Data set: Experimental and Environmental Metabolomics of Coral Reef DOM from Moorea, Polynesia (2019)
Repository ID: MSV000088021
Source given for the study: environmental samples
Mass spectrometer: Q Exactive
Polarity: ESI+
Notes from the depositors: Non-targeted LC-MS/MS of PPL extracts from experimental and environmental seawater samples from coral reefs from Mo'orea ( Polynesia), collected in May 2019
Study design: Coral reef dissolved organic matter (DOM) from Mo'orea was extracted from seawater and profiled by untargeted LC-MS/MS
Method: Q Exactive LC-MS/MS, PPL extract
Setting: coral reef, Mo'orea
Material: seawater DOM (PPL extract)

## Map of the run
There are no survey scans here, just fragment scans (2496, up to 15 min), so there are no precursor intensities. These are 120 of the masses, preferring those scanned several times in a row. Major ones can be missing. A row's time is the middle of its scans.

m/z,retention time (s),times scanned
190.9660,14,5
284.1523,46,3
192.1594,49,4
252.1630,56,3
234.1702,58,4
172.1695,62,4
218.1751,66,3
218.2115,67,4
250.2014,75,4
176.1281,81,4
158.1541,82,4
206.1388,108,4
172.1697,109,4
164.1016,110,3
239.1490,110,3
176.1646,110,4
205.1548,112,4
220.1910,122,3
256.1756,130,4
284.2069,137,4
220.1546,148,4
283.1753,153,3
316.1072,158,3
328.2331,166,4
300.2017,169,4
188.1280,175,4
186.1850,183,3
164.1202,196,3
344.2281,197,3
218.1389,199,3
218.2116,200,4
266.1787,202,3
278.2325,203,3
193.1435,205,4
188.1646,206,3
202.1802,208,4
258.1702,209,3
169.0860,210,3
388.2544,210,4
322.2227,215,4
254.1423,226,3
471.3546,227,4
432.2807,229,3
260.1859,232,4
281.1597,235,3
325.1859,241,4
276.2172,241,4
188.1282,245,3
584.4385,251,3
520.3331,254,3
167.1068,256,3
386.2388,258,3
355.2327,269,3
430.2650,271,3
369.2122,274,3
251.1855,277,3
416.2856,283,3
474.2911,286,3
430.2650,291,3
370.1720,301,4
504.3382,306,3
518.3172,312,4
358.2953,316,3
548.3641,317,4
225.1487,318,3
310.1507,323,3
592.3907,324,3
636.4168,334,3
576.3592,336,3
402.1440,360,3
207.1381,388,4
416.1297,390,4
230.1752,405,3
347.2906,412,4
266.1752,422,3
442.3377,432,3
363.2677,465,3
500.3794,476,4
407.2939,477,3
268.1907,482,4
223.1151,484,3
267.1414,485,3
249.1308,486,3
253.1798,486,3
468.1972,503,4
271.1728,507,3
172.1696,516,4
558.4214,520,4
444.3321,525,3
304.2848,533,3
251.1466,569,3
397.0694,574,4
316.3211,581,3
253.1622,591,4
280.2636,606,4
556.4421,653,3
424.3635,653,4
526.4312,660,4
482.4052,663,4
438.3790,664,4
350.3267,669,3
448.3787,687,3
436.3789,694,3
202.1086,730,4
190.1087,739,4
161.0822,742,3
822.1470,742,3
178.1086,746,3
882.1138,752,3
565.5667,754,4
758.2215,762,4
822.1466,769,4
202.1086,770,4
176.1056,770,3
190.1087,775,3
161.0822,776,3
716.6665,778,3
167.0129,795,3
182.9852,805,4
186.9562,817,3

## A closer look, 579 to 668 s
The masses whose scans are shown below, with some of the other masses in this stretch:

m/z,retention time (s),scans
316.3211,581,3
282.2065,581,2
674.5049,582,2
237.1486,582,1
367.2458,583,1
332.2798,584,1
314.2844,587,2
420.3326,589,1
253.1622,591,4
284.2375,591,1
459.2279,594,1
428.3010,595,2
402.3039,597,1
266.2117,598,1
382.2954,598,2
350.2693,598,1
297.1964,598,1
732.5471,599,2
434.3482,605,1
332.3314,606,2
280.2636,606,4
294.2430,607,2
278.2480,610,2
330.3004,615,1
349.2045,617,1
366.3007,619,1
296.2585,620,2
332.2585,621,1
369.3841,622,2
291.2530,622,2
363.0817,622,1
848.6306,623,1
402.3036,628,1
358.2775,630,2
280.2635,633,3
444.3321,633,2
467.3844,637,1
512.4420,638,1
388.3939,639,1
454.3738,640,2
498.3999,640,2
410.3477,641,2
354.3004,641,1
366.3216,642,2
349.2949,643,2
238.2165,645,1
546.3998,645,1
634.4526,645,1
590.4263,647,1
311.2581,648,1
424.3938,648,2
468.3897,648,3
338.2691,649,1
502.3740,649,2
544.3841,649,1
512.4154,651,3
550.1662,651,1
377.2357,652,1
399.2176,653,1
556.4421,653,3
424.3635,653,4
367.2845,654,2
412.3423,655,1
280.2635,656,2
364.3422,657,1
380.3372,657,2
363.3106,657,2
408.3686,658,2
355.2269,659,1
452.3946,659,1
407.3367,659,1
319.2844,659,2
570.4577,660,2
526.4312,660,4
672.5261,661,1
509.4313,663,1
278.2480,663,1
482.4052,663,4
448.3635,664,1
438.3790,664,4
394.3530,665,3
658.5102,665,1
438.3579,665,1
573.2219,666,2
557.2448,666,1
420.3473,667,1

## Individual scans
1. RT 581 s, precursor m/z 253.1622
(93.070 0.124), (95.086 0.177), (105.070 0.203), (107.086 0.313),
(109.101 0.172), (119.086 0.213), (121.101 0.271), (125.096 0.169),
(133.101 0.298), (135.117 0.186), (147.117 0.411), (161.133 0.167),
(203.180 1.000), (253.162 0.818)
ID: Tentative composition C15H25OS+. (p = 0.58).
Peak formulas, by exact mass:
m/z 93.070 C7H9+
m/z 95.086 C7H11+
m/z 105.070 C8H9+
m/z 107.086 C8H11+
m/z 109.101 C8H13+
m/z 119.086 C9H11+
m/z 121.101 C9H13+
m/z 125.096 C8H13O+
m/z 133.101 C10H13+
m/z 135.117 C10H15+
m/z 147.117 C11H15+
m/z 161.133 C12H17+ loss of C3H8OS
m/z 203.180 C15H23+ loss of H2OS
m/z 253.162 precursor

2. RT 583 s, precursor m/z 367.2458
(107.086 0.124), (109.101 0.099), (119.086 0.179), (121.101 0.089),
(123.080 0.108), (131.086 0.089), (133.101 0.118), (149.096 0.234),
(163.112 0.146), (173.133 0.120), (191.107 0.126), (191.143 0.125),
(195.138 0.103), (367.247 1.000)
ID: Composition C19H36NaO5+; not identified further. Another ion of the same compound would help confirm this. (p = 0.91).
Peak formulas, by exact mass:
m/z 107.086 C8H11+
m/z 109.101 C8H13+
m/z 119.086 C9H11+
m/z 121.101 C9H13+
m/z 123.080 C8H11O+
m/z 131.086 C10H11+
m/z 133.101 C10H13+
m/z 149.096 C10H13O+
m/z 163.112 C11H15O+
m/z 173.133 C13H17+
m/z 191.107 C12H15O2+
m/z 191.143 C13H19O+
m/z 195.138 C12H19O2+
m/z 367.247 precursor

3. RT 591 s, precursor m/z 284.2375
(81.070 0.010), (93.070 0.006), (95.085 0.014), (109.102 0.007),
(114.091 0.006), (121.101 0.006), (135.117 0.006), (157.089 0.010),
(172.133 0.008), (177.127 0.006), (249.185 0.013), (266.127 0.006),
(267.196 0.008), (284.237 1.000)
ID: Tentative composition C20H30N+. Another ion of the same compound would help confirm this. (p = 0.58).
Peak formulas, by exact mass:
m/z 81.070 C6H9+
m/z 93.070 C7H9+
m/z 95.085 C7H11+
m/z 109.102 C8H13+
m/z 121.101 C9H13+
m/z 135.117 C10H15+
m/z 157.089 C11H11N+•
m/z 284.237 precursor

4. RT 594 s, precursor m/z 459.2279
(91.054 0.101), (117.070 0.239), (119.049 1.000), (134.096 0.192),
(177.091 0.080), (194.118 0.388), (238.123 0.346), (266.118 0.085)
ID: Ion C28H31N2O4+, likely [M+H]+ of C28H30N2O4; structure open. (p = 1.00). Class: Carboxylic acids and derivatives.
Peak formulas, by exact mass:
m/z 91.054 C7H7+
m/z 117.070 C9H9+
m/z 119.049 C8H7O+
m/z 134.096 C9H12N+
m/z 177.091 C11H13O2+
m/z 194.118 C11H16NO2+
m/z 238.123 C16H16NO+
m/z 266.118 C17H16NO2+
Possible structures for C28H30N2O4 [M+H]+ (probability):
CC(=O)OCC(Cc1ccccc1)NC(=O)C(Cc1ccccc1)NC(=O)c1ccc(C)cc1 (in silico) (0.17)
other (0.83)

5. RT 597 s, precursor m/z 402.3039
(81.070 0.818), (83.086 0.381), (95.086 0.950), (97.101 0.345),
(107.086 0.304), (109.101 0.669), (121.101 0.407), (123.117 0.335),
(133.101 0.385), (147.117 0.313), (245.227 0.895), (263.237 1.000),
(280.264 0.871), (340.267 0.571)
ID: Formula only (level 4): C22H43NO3S, [M+H]+.
Peak formulas, by exact mass:
m/z 81.070 C6H9+
m/z 83.086 C6H11+
m/z 95.086 C7H11+
m/z 97.101 C7H13+
m/z 107.086 C8H11+
m/z 109.101 C8H13+
m/z 121.101 C9H13+
m/z 123.117 C9H15+
m/z 133.101 C10H13+
m/z 147.117 C11H15+
m/z 263.237 C18H31O+
m/z 280.264 C18H34NO+
m/z 340.267 C20H38NOS+ loss of C2H6O2

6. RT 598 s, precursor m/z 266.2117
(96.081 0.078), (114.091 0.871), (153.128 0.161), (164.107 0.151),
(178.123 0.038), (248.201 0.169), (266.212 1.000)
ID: Composition C16H28NO2+; not identified further. (p = 0.98).
Peak formulas, by exact mass:
m/z 96.081 C6H10N+
m/z 114.091 C6H12NO+
m/z 153.128 C10H17O+
m/z 164.107 C10H14NO+
m/z 178.123 C11H16NO+ loss of C5H12O
m/z 248.201 C16H26NO+ loss of H2O
m/z 266.212 precursor

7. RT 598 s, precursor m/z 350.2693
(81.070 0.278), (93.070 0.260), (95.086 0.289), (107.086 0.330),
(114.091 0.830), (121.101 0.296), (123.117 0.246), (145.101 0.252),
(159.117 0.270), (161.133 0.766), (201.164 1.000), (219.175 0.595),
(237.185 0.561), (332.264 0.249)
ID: Composition C21H36NO3+; not identified further. (p = 1.00).
Peak formulas, by exact mass:
m/z 81.070 C6H9+
m/z 93.070 C7H9+
m/z 95.086 C7H11+
m/z 107.086 C8H11+
m/z 121.101 C9H13+
m/z 123.117 C9H15+
m/z 145.101 C11H13+
m/z 159.117 C12H15+
m/z 161.133 C12H17+
m/z 201.164 C15H21+
m/z 219.175 C15H23O+
m/z 237.185 C15H25O2+

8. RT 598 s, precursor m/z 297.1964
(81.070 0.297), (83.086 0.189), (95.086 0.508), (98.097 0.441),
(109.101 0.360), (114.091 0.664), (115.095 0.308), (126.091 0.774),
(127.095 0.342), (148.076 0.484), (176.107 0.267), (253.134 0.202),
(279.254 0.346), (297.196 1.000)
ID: Ion C19H25N2O+, likely [M+H]+ of C19H24N2O; structure open. (p = 0.93). Class: Benzene and substituted derivatives.
Peak formulas, by exact mass:
m/z 81.070 C6H9+
m/z 83.086 C6H11+
m/z 95.086 C7H11+
m/z 98.097 C6H12N+
m/z 109.101 C8H13+
m/z 114.091 C6H12NO+
m/z 126.091 C7H12NO+
m/z 148.076 C9H10NO+
m/z 176.107 C11H14NO+
m/z 253.134 C16H17N2O+ loss of C3H8
m/z 297.196 precursor

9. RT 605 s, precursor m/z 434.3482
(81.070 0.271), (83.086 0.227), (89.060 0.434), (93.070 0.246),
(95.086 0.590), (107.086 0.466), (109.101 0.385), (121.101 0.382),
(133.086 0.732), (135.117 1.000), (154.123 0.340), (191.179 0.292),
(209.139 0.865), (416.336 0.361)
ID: Candidate ion formulas, none certain: C23H48NO6+, score 0.87. If C23H48NO6+: fragments: 209.139 C9H21O5+, 191.179 C14H23+, 154.123 C9H16NO+, 135.117 C10H15+, 121.101 C9H13+, 109.101 C8H13+, 107.086 C8H11+, 95.086 C7H11+, 93.070 C7H9+, 83.086 C6H11+, 81.070 C6H9+. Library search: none.

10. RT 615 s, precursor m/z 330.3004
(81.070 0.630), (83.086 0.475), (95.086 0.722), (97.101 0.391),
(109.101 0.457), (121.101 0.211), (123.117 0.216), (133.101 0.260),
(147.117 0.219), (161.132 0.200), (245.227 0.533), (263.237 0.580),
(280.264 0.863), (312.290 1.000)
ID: Composition C19H40NO3+; not identified further. (p = 0.99). Class: Fatty Acyls.
Peak formulas, by exact mass:
m/z 81.070 C6H9+
m/z 83.086 C6H11+
m/z 95.086 C7H11+
m/z 97.101 C7H13+
m/z 109.101 C8H13+
m/z 121.101 C9H13+
m/z 123.117 C9H15+
m/z 133.101 C10H13+
m/z 147.117 C11H15+
m/z 161.132 C12H17+
m/z 245.227 C18H29+
m/z 263.237 C18H31O+
m/z 280.264 C18H34NO+
m/z 312.290 C19H38NO2+ loss of H2O

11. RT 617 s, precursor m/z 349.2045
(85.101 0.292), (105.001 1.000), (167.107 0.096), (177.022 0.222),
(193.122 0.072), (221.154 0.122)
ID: Low-mass fragments fit 85.101 C6H13+. Candidate ion formulas, none certain: C17H33O5S+, score 0.24. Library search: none.

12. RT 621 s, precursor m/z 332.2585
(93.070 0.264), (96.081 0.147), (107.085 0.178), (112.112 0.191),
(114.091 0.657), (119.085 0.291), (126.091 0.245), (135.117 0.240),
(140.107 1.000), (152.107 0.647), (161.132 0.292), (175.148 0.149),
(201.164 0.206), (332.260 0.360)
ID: Ion C21H34NO2+, likely [M+H]+ of C21H33NO2; structure open. (p = 0.84).
Peak formulas, by exact mass:
m/z 93.070 C7H9+
m/z 96.081 C6H10N+
m/z 107.085 C8H11+
m/z 112.112 C7H14N+
m/z 114.091 C6H12NO+
m/z 119.085 C9H11+
m/z 126.091 C7H12NO+
m/z 135.117 C10H15+
m/z 140.107 C8H14NO+
m/z 152.107 C9H14NO+
m/z 161.132 C12H17+
m/z 175.148 C13H19+
m/z 201.164 C15H21+
m/z 332.260 precursor

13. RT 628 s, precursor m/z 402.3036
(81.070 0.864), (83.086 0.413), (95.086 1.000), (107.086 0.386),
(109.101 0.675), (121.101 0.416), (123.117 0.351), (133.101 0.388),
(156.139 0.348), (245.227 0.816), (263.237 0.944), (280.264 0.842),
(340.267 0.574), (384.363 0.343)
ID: Candidate ion formulas, none certain: C22H44NO3S+, score 0.87. The first would be C22H43NO3S as [M+H]+. If C22H44NO3S+: assigned product ions: 340.267 C20H38NOS+, 280.264 C18H34NO+, 263.237 C18H31O+, 156.139 C9H18NO+, 133.101 C10H13+, 123.117 C9H15+, 121.101 C9H13+, 109.101 C8H13+, 107.086 C8H11+, 95.086 C7H11+, 83.086 C6H11+, 81.070 C6H9+. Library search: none.

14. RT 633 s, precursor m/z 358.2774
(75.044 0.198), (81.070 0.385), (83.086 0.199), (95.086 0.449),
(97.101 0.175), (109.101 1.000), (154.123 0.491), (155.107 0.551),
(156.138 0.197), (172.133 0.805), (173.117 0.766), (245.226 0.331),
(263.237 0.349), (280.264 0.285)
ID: Low-mass fragments fit 172.133 C9H18NO2+, 156.138 C9H18NO+, 155.107 C9H15O2+, 154.123 C9H16NO+, 109.101 C8H13+, 97.101 C7H13+, 95.086 C7H11+, 83.086 C6H11+, 81.070 C6H9+, 75.044 C3H7O2+. No formula scored well. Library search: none.

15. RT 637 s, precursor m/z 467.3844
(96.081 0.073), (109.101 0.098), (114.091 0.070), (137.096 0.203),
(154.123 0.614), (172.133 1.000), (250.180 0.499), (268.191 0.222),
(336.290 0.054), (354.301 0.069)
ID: Tentative composition C27H51N2O4+. (p = 0.88).
Peak formulas, by exact mass:
m/z 96.081 C6H10N+
m/z 109.101 C8H13+
m/z 114.091 C6H12NO+
m/z 137.096 C9H13O+
m/z 154.123 C9H16NO+
m/z 172.133 C9H18NO2+
m/z 250.180 C15H24NO2+
m/z 268.191 C15H26NO3+
m/z 336.290 C21H38NO2+
m/z 354.301 C21H40NO3+

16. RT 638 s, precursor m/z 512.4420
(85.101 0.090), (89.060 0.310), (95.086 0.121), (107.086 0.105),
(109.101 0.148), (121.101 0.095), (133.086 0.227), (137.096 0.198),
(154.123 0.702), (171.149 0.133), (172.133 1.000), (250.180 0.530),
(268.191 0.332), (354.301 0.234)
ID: Low-mass fragments fit 172.133 C9H18NO2+, 171.149 C9H19N2O+, 154.123 C9H16NO+, 137.096 C9H13O+, 133.086 C6H13O3+, 121.101 C9H13+, 109.101 C8H13+, 107.086 C8H11+, 95.086 C7H11+, 89.060 C4H9O2+, 85.101 C6H13+. Possible markers: 133.086 (polyethylene glycol unit), 89.060 (polyethylene glycol unit). No formula scored well. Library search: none.

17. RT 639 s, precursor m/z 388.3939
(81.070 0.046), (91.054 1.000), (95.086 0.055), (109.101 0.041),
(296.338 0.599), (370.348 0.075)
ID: [M]+ of C27H50N: N-Benzyldimethylstearyl ammonium, CCCCCCCCCCCCCCCCCC[N+](C)(C)Cc1ccccc1, or an isomer much like it. (p = 0.94). Class: Benzene and substituted derivatives.
Peak formulas, by exact mass:
m/z 81.070 C6H9+
m/z 91.054 C7H7+
m/z 95.086 C7H11+
m/z 109.101 C8H13+

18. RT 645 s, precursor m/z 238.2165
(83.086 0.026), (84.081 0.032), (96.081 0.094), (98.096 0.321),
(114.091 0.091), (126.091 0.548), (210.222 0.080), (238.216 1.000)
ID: Composition C15H28NO+; not identified further. (p = 0.99).
Peak formulas, by exact mass:
m/z 83.086 C6H11+
m/z 84.081 C5H10N+
m/z 96.081 C6H10N+
m/z 98.096 C6H12N+
m/z 114.091 C6H12NO+
m/z 126.091 C7H12NO+
m/z 210.222 C14H28N+ loss of CO
m/z 238.216 precursor

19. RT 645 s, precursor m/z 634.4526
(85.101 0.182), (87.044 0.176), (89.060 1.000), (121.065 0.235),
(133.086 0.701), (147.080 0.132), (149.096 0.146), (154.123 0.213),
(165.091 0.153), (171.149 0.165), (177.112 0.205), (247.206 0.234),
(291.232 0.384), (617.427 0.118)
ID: Composition C33H64NO10+; not identified further. (p = 1.00).
Peak formulas, by exact mass:
m/z 85.101 C6H13+
m/z 87.044 C4H7O2+
m/z 89.060 C4H9O2+
m/z 121.065 C8H9O+
m/z 133.086 C6H13O3+
m/z 147.080 C10H11O+
m/z 149.096 C10H13O+
m/z 154.123 C9H16NO+
m/z 165.091 C10H13O2+
m/z 177.112 C8H17O4+
m/z 247.206 C17H27O+
m/z 291.232 C19H31O2+
m/z 617.427 C33H61O10+ loss of NH3

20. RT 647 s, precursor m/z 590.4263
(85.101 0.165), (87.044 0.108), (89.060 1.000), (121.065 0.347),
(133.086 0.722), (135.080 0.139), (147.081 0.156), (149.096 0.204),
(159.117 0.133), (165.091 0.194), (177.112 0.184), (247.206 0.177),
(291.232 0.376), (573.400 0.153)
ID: Composition C31H60NO9+; not identified further. (p = 1.00). Class: Phenol ethers.
Peak formulas, by exact mass:
m/z 85.101 C6H13+
m/z 87.044 C4H7O2+
m/z 121.065 C8H9O+
m/z 135.080 C9H11O+
m/z 147.081 C10H11O+
m/z 149.096 C10H13O+
m/z 159.117 C12H15+
m/z 165.091 C10H13O2+
m/z 247.206 C17H27O+
m/z 291.232 C19H31O2+
m/z 573.400 C31H57O9+ loss of NH3

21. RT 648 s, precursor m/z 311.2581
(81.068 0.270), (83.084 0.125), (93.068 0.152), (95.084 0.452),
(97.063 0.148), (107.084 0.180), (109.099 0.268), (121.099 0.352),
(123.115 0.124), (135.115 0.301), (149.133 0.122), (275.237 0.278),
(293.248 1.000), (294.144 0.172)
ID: Tentative composition C19H35O3+. Another ion of the same compound would help confirm this.

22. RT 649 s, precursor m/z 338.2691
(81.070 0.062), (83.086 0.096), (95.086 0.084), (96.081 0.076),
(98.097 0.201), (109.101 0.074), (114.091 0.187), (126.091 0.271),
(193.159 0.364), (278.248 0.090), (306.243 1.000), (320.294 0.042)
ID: Ion C20H36NO3+, likely [M+H]+ of C20H35NO3; structure open. (p = 0.79).
Peak formulas, by exact mass:
m/z 81.070 C6H9+
m/z 83.086 C6H11+
m/z 95.086 C7H11+
m/z 96.081 C6H10N+
m/z 98.097 C6H12N+
m/z 109.101 C8H13+
m/z 114.091 C6H12NO+
m/z 126.091 C7H12NO+
m/z 193.159 C13H21O+
m/z 278.248 C18H32NO+ loss of C2H4O2
m/z 306.243 C19H32NO2+ loss of CH4O

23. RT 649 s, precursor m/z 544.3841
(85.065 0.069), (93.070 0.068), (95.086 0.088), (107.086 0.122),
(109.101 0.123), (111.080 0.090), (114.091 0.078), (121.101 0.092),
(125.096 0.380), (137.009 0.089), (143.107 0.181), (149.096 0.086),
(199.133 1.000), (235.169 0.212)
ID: Ion C29H54NO8+, likely [M+NH4]+ of C29H50O8; structure open. (p = 0.93).
Peak formulas, by exact mass:
m/z 85.065 C5H9O+
m/z 93.070 C7H9+
m/z 95.086 C7H11+
m/z 107.086 C8H11+
m/z 109.101 C8H13+
m/z 111.080 C7H11O+
m/z 121.101 C9H13+
m/z 125.096 C8H13O+
m/z 137.009 C3H5O6+
m/z 143.107 C8H15O2+
m/z 149.096 C10H13O+
m/z 199.133 C11H19O3+
m/z 235.169 C15H23O2+

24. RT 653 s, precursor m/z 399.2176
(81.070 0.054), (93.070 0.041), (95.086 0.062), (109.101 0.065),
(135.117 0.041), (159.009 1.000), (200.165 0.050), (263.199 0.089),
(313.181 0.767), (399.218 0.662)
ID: Tentative composition C19H36NaO5S+. (p = 0.71).
Peak formulas, by exact mass:
m/z 81.070 C6H9+
m/z 93.070 C7H9+
m/z 95.086 C7H11+
m/z 109.101 C8H13+
m/z 135.117 C10H15+
m/z 159.009 C4H8NaO3S+
m/z 263.199 C15H28NaO2+
m/z 313.181 C15H30NaO3S+ loss of C4H6O2
m/z 399.218 precursor

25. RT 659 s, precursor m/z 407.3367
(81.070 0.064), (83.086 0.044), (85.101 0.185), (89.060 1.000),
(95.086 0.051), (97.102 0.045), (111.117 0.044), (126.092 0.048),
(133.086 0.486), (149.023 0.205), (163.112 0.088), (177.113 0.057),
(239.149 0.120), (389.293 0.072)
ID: [M+H]+ of C22H46O6; a weak lead is Laureth-5, CCCCCCCCCCCCOCCOCCOCCOCCOCCO or something close to it. (p = 0.59). Class: Organooxygen compounds.
Peak formulas, by exact mass:
m/z 81.070 C6H9+
m/z 83.086 C6H11+
m/z 85.101 C6H13+
m/z 95.086 C7H11+
m/z 97.102 C7H13+
m/z 111.117 C8H15+
m/z 163.112 C11H15O+
m/z 239.149 C10H23O6+
Possible structures for C22H46O6 [M+H]+ (probability):
Laureth-5, CCCCCCCCCCCCOCCOCCOCCOCCOCCO (0.27)
CCCCCCCCC(C)CCOCCOCCOCCOCCOCCO (0.04)
other (0.69)

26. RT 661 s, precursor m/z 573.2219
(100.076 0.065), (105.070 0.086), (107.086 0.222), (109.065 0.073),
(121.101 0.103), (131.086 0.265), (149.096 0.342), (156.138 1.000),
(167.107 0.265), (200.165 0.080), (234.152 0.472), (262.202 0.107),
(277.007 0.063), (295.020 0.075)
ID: Low-mass fragments fit 167.107 C10H15O2+, 156.138 C9H18NO+, 149.096 C10H13O+, 131.086 C10H11+, 121.101 C9H13+, 109.065 C7H9O+, 107.086 C8H11+, 105.070 C8H9+, 100.076 C5H10NO+. Candidate ion formulas, none certain: C24H37N4O10S+, score 0.12. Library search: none.

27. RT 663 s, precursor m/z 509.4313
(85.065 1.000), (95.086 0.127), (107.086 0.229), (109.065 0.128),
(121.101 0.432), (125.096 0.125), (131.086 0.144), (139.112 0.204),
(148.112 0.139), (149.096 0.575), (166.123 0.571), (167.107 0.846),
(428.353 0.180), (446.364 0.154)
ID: Tentative composition C30H57N2O4+. (p = 0.82).
Peak formulas, by exact mass:
m/z 85.065 C5H9O+
m/z 95.086 C7H11+
m/z 107.086 C8H11+
m/z 109.065 C7H9O+
m/z 121.101 C9H13+
m/z 125.096 C8H13O+
m/z 131.086 C10H11+
m/z 139.112 C9H15O+
m/z 148.112 C10H14N+
m/z 149.096 C10H13O+
m/z 166.123 C10H16NO+
m/z 167.107 C10H15O2+
m/z 428.353 C28H46NO2+
m/z 446.364 C28H48NO3+

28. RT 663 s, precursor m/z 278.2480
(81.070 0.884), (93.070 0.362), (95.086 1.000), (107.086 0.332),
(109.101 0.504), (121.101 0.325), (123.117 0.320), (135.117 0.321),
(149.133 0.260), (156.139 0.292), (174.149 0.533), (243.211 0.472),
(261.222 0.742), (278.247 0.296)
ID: A weak lead: FA 18:3 amide, C18H31NO, [M+H]+. (p = 0.56).
Peak formulas, by exact mass:
m/z 81.070 C6H9+
m/z 93.070 C7H9+
m/z 95.086 C7H11+
m/z 107.086 C8H11+
m/z 109.101 C8H13+
m/z 121.101 C9H13+
m/z 123.117 C9H15+
m/z 135.117 C10H15+
m/z 149.133 C11H17+
m/z 156.139 C9H18NO+
m/z 243.211 C18H27+ loss of H2O + NH3
m/z 261.222 C18H29O+ loss of NH3
m/z 278.247 precursor

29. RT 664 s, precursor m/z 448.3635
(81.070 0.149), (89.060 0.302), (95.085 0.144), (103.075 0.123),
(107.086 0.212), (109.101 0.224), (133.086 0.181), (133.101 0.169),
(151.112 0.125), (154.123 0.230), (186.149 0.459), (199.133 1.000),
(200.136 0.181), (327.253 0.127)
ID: Composition C24H50NO6+; not identified further. A better scan would help confirm this. (p = 0.95).
Peak formulas, by exact mass:
m/z 81.070 C6H9+
m/z 95.085 C7H11+
m/z 103.075 C5H11O2+
m/z 107.086 C8H11+
m/z 109.101 C8H13+
m/z 133.101 C10H13+
m/z 151.112 C10H15O+
m/z 154.123 C9H16NO+
m/z 186.149 C10H20NO2+
m/z 199.133 C11H19O3+

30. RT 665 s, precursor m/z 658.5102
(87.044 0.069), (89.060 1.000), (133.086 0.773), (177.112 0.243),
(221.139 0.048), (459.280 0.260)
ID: Ion C33H72NO11+, likely [M+NH4]+ of C33H68O11; structure open. (p = 0.78). Class: Organooxygen compounds.
Peak formulas, by exact mass:
m/z 87.044 C4H7O2+
m/z 89.060 C4H9O2+
m/z 133.086 C6H13O3+
m/z 177.112 C8H17O4+
m/z 221.139 C10H21O5+
m/z 459.280 C20H43O11+
Possible structures for C33H68O11 [M+NH4]+ (probability):
C13-Alcohol-10-ethoxylate, CCCCCCCCCCCCCOCCOCCOCCOCCOCCOCCOCCOCCOCCOCCO (0.23)
CCCCCCCCCCCC(C)OCCOCCOCCOCCOCCOCCOCCOCCOCCOCCO (0.20)
CC(C)CCCCCCCCCCOCCOCCOCCOCCOCCOCCOCCOCCOCCOCCO (0.05)
other (0.52)

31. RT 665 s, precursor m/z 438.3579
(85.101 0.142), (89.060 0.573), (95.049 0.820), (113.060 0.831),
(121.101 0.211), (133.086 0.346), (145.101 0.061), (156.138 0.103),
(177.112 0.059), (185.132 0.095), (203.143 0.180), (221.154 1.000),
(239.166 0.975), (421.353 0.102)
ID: Tentative composition C26H48NO4+. (p = 0.66).
Peak formulas, by exact mass:
m/z 85.101 C6H13+
m/z 95.049 C6H7O+
m/z 113.060 C6H9O2+
m/z 121.101 C9H13+
m/z 145.101 C11H13+
m/z 156.138 C9H18NO+
m/z 185.132 C14H17+
m/z 203.143 C14H19O+
m/z 221.154 C14H21O2+
m/z 239.166 C17H21N+•

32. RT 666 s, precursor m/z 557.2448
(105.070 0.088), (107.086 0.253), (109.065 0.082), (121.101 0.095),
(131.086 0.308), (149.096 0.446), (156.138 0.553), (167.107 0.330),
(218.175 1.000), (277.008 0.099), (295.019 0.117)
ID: Low-mass fragments fit 167.107 C10H15O2+, 156.138 C9H18NO+, 149.096 C10H13O+, 131.086 C10H11+, 121.101 C9H13+, 109.065 C7H9O+, 107.086 C8H11+, 105.070 C8H9+. Candidate ion formulas, none certain: C24H37N4O11+, score 0.08. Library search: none.

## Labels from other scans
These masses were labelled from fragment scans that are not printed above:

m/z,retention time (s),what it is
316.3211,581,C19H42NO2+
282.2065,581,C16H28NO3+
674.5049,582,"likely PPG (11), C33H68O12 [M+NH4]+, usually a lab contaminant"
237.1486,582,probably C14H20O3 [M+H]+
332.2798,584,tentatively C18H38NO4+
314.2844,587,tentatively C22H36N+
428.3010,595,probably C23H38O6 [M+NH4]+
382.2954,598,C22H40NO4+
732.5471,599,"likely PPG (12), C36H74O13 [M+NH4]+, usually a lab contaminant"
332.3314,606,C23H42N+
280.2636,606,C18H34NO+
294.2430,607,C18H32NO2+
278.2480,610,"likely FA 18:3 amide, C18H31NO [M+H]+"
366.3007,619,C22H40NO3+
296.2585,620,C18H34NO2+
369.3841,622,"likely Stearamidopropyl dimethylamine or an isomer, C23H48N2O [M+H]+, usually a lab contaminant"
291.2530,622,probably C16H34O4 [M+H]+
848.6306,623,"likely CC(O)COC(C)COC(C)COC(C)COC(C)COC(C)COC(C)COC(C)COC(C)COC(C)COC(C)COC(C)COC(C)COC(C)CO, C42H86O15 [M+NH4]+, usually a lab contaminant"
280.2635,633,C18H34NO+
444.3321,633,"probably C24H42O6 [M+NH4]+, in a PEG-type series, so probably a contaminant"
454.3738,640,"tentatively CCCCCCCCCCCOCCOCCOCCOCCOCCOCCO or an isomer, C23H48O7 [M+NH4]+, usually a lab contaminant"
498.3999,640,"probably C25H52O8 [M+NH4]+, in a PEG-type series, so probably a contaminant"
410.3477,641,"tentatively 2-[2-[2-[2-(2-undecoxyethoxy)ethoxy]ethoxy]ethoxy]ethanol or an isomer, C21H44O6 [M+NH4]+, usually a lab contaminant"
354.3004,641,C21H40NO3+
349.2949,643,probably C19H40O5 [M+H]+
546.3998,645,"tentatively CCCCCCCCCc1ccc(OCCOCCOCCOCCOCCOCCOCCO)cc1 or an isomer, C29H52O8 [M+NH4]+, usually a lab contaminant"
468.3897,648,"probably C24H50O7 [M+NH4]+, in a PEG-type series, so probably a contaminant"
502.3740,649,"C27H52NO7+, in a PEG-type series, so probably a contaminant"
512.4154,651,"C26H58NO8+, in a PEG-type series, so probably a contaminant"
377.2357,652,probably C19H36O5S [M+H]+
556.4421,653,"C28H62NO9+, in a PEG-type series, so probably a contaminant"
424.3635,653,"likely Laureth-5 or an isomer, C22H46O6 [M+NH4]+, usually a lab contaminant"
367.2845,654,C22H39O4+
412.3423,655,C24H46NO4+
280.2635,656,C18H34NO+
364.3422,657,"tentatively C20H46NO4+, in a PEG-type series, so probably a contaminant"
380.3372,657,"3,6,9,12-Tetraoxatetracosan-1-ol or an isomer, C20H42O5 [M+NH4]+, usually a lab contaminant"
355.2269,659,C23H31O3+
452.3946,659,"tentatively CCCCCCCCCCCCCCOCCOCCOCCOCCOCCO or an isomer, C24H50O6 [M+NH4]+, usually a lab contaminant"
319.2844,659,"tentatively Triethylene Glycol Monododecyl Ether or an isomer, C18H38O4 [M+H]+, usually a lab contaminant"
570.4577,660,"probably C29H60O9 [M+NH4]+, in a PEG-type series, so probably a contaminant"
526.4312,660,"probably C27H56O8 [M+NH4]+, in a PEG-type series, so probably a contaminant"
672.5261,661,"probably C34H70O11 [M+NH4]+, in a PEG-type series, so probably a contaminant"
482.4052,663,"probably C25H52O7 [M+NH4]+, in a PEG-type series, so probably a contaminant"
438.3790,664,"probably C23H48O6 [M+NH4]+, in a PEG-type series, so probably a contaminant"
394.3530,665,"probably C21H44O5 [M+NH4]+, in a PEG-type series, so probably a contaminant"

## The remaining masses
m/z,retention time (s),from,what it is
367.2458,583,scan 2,probably C19H36NaO5+
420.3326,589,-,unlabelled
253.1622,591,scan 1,tentatively C15H25OS+
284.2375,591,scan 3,tentatively C20H30N+
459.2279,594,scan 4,probably C28H30N2O4 [M+H]+
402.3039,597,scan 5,probably C22H43NO3S [M+H]+
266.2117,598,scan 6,C16H28NO2+
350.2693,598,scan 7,C21H36NO3+
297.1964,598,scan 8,probably C19H24N2O [M+H]+
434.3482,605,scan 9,unlabelled
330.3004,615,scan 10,C19H40NO3+
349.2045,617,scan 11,unlabelled
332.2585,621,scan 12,probably C21H33NO2 [M+H]+
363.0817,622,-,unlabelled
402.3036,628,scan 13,unlabelled
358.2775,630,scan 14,unlabelled
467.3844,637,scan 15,tentatively C27H51N2O4+
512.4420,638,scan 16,unlabelled
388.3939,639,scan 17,"N-Benzyldimethylstearyl ammonium or an isomer, C27H50N [M]+, usually a lab contaminant"
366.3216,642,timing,probably [M+NH4]+ of the molecule that gives 349.2949 (C19H40O5)
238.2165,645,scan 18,C15H28NO+
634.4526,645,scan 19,"C33H64NO10+, in a PEG-type series, so probably a contaminant"
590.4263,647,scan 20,"C31H60NO9+, in a PEG-type series, so probably a contaminant"
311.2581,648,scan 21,tentatively C19H35O3+
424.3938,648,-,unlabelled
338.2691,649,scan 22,probably C20H35NO3 [M+H]+
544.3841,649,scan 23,probably C29H50O8 [M+NH4]+
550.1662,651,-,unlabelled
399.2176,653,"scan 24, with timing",probably [M+Na]+ of the molecule that gives 377.2357 (C19H36O5S)
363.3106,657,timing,"probably [M+H]+ of the molecule that gives 380.3372 (3,6,9,12-Tetraoxatetracosan-1-ol or an isomer), usually a lab contaminant"
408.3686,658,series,"likely a PEG-type polymer or detergent, in a series with steps of C2H4O"
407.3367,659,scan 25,"tentatively Laureth-5 or an isomer, C22H46O6 [M+H]+, usually a lab contaminant"
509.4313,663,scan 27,tentatively C30H57N2O4+
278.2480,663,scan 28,"tentatively FA 18:3 amide, C18H31NO [M+H]+"
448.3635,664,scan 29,probably C24H50NO6+
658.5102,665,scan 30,"probably C33H68O11 [M+NH4]+, in a PEG-type series, so probably a contaminant"
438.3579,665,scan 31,tentatively C26H48NO4+
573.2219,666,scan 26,unlabelled
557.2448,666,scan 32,unlabelled
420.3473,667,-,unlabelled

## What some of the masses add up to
- At 643 s, 2 masses probably come from one molecule, C19H40O5: 349.2949 [M+H]+ and 366.3216 [M+NH4]+.
- At 652 s, 2 masses probably come from one molecule, C19H36O5S: 377.2357 [M+H]+ and 399.2176 [M+Na]+.
- At 657 s, 2 masses probably come from one molecule, 3,6,9,12-Tetraoxatetracosan-1-ol or an isomer (C20H42O5), usually a lab contaminant: 380.3372 [M+NH4]+ and 363.3106 [M+H]+.